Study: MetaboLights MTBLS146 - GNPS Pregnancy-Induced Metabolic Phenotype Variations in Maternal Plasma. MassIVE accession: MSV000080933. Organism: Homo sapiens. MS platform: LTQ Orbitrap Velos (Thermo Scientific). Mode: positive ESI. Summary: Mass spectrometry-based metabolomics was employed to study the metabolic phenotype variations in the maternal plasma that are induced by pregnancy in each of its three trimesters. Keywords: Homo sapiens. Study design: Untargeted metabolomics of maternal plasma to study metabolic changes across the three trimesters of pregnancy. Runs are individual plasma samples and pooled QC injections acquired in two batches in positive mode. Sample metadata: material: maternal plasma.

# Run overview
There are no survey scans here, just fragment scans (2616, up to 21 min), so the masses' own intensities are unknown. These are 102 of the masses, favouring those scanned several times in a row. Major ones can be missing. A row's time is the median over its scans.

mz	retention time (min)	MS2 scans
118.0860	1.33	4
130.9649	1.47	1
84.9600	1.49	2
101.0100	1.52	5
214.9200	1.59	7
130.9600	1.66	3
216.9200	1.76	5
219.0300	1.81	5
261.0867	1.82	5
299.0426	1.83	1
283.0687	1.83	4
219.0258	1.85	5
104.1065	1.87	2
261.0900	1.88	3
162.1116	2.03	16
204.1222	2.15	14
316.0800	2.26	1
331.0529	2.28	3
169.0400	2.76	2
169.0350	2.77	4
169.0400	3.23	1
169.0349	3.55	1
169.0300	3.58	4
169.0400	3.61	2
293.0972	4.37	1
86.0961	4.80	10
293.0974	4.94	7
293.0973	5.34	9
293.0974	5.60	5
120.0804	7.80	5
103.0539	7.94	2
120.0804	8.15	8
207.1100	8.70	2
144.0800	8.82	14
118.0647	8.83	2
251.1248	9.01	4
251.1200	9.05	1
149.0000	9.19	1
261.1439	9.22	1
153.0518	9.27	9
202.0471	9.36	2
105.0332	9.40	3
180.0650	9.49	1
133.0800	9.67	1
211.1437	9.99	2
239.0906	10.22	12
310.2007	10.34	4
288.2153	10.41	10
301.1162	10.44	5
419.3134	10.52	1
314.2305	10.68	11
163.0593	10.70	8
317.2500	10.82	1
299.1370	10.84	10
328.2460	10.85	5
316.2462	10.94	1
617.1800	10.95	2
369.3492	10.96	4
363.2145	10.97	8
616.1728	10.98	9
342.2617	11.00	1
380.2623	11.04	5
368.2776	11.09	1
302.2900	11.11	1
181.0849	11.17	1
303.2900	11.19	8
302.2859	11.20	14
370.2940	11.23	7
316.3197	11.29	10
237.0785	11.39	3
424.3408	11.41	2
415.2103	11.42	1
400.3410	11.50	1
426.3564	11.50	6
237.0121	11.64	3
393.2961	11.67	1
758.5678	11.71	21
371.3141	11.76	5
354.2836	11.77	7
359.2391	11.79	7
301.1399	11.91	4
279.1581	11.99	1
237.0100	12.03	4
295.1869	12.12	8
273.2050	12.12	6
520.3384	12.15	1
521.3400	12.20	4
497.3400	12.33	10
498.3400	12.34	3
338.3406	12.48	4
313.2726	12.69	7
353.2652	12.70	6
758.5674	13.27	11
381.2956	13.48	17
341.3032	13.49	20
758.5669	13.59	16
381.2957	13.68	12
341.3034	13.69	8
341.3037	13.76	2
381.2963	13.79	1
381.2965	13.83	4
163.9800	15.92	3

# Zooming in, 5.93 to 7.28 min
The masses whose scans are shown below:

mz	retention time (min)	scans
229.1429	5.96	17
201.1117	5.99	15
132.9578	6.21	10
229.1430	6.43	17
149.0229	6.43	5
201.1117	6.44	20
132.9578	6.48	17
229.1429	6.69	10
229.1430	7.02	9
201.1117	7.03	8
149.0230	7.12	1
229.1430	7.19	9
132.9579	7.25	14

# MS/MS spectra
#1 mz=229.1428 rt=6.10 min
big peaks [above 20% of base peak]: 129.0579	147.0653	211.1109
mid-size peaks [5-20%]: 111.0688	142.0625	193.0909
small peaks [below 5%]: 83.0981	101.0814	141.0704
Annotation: Tentative composition C12H21O4+. This scan alone may not settle the call. Much of the strong signal is not assigned to this ion.

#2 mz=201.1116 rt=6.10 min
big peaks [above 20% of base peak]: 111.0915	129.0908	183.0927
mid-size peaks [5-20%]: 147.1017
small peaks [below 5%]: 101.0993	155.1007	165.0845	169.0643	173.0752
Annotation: Tentative composition C10H17O4+. This scan alone may not settle the call. Much of the strong signal is not assigned to this ion.

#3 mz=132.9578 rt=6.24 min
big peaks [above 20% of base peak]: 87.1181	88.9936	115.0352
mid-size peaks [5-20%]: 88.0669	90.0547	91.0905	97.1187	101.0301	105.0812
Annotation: Reads as inorganic or metal-containing ion. This scan alone may not settle the call.

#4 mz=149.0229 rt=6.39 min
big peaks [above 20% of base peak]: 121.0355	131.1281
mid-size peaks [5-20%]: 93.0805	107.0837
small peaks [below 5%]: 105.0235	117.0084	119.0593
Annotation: Tentative composition C8H5O3+. This scan alone may not settle the call. Much of the strong signal is not assigned to this ion.

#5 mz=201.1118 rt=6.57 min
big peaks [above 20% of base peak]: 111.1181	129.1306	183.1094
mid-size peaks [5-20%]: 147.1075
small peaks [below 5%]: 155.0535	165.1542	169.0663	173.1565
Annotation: Tentative composition C10H17O4+. This scan alone may not settle the call. Much of the strong signal is not assigned to this ion.

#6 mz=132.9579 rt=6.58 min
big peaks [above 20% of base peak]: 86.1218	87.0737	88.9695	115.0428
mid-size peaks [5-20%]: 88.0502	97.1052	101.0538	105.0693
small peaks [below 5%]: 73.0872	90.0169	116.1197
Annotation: Reads as inorganic or metal-containing ion. This scan alone may not settle the call.

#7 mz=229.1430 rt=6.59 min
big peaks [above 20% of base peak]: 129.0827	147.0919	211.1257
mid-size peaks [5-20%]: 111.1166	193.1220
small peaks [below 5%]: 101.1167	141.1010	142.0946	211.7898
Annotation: Tentative composition C12H21O4+. This scan alone may not settle the call. Much of the strong signal is not assigned to this ion.

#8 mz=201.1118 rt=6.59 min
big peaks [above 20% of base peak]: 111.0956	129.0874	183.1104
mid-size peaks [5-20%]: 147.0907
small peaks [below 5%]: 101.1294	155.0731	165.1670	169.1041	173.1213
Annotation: Tentative composition C10H17O4+. This scan alone may not settle the call. Much of the strong signal is not assigned to this ion.

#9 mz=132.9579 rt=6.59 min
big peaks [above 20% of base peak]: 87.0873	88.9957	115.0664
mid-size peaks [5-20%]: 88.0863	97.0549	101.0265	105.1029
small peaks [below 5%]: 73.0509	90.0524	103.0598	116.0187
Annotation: Reads as inorganic or metal-containing ion. This scan alone may not settle the call.

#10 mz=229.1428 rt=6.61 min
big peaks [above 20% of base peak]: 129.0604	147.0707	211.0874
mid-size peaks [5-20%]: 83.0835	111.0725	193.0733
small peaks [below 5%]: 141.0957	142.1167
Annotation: Tentative composition C12H21O4+. This scan alone may not settle the call. Much of the strong signal is not assigned to this ion.

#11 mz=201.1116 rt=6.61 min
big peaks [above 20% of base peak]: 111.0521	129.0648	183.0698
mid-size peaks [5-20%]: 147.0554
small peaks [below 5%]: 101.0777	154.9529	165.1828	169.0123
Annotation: Tentative composition C10H17O4+. This scan alone may not settle the call. Much of the strong signal is not assigned to this ion.

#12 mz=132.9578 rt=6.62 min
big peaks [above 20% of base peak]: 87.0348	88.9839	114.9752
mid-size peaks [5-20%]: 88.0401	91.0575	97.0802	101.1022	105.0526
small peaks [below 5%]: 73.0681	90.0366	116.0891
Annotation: Reads as inorganic or metal-containing ion. This scan alone may not settle the call.

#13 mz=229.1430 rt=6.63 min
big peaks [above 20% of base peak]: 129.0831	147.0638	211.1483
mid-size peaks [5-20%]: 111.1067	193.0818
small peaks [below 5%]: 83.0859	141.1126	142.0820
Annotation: Tentative composition C12H21O4+. This scan alone may not settle the call. Much of the strong signal is not assigned to this ion.

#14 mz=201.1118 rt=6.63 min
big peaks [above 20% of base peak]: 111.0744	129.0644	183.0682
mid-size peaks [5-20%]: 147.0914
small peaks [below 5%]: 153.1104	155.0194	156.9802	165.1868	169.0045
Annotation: Tentative composition C10H17O4+. This scan alone may not settle the call. Much of the strong signal is not assigned to this ion.

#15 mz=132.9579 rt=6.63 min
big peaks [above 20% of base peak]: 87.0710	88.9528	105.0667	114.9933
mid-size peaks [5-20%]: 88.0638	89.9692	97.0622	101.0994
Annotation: Reads as inorganic or metal-containing ion. This scan alone may not settle the call.

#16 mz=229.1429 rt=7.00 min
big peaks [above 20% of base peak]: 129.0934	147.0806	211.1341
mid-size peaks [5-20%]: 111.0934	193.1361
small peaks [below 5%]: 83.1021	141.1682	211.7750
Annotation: Tentative composition C12H21O4+.
Peak assignments:
  m/z 147.0806 C10H11O+
  m/z 211.1341 C12H19O3+ (H2O lost)

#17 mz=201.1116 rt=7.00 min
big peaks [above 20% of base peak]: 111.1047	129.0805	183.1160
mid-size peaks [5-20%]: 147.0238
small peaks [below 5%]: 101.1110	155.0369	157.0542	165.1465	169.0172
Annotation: Tentative composition C10H17O4+. This scan alone may not settle the call. Much of the strong signal is not assigned to this ion.

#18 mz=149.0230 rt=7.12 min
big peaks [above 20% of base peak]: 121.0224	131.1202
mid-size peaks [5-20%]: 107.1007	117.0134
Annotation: Tentative composition C8H5O3+. This scan alone may not settle the call. Much of the strong signal is not assigned to this ion.

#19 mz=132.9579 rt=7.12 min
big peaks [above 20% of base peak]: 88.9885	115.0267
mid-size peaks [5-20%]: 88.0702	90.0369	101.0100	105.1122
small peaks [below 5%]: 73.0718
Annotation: Reads as inorganic or metal-containing ion. This scan alone may not settle the call.

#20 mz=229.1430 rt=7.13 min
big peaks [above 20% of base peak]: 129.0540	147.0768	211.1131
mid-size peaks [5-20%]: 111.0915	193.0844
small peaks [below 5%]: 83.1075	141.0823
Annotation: Tentative composition C12H21O4+. This scan alone may not settle the call. Much of the strong signal is not assigned to this ion.

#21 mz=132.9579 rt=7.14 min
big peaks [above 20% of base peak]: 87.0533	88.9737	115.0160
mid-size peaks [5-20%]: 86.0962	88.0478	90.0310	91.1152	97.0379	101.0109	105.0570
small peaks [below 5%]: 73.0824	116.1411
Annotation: Reads as inorganic or metal-containing ion. This scan alone may not settle the call.

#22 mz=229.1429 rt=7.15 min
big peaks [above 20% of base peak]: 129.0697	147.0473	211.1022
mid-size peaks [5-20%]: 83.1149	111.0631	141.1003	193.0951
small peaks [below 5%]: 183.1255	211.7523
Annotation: Tentative composition C12H21O4+. This scan alone may not settle the call. Much of the strong signal is not assigned to this ion.

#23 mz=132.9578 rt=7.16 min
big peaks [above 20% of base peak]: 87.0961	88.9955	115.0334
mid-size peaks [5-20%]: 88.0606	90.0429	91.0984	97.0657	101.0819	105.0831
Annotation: Reads as inorganic or metal-containing ion. This scan alone may not settle the call.

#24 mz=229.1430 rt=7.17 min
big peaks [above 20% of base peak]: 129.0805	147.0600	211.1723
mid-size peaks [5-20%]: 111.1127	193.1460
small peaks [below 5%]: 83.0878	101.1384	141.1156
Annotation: The ion is C12H21O4+. This scan alone may not settle the call. Much of the strong signal is not assigned to this ion.

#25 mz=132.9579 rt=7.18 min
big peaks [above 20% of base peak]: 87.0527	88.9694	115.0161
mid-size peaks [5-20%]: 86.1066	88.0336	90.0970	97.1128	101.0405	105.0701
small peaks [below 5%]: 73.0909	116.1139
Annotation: Reads as inorganic or metal-containing ion. This scan alone may not settle the call.

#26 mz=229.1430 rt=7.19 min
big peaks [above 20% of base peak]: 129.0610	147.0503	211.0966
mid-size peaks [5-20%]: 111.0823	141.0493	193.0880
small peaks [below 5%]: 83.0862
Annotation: Tentative composition C12H21O4+. This scan alone may not settle the call. Much of the strong signal is not assigned to this ion.

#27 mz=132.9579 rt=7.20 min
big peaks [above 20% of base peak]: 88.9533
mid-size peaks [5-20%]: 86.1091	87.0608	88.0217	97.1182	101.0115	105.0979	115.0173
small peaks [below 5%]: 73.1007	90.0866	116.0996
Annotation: Reads as inorganic or metal-containing ion. This scan alone may not settle the call.

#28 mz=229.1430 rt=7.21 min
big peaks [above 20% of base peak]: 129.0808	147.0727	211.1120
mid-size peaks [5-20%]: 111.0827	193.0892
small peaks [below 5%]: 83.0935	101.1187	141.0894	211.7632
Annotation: Tentative composition C12H21O4+. This scan alone may not settle the call. Much of the strong signal is not assigned to this ion.

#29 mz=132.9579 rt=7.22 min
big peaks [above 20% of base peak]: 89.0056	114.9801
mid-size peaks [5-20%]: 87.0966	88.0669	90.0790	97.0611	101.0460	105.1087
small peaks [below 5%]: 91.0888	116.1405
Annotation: Reads as inorganic or metal-containing ion. This scan alone may not settle the call.

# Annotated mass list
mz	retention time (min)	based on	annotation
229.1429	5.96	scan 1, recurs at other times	tentatively C12H21O4+ (the spectrum may be mixed) (perhaps background, or a peak's tail)
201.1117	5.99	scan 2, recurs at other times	tentatively C10H17O4+ (the spectrum may be mixed) (perhaps background, or a peak's tail)
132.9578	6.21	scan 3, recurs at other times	probably an inorganic or metal-containing ion (perhaps background, or a peak's tail)
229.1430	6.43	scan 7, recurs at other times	tentatively C12H21O4+ (the spectrum may be mixed) (perhaps background, or a peak's tail)
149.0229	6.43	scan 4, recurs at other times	tentatively C8H5O3+ (the spectrum may be mixed) (perhaps background, or a peak's tail)
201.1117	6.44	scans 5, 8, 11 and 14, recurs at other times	tentatively C10H17O4+ (the spectrum may be mixed) (perhaps background, or a peak's tail)
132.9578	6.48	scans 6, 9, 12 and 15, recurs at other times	probably an inorganic or metal-containing ion (perhaps background, or a peak's tail)
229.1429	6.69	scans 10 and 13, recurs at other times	tentatively C12H21O4+ (the spectrum may be mixed) (perhaps background, or a peak's tail)
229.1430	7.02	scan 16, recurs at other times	tentatively C12H21O4+ (perhaps background, or a peak's tail)
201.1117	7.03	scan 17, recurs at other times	tentatively C10H17O4+ (the spectrum may be mixed) (perhaps background, or a peak's tail)
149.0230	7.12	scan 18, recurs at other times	tentatively C8H5O3+ (the spectrum may be mixed) (perhaps background, or a peak's tail)
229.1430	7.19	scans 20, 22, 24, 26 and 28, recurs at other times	tentatively C12H21O4+ (the spectrum may be mixed) (perhaps background, or a peak's tail)
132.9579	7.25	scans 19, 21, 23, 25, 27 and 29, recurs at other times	probably an inorganic or metal-containing ion (perhaps background, or a peak's tail)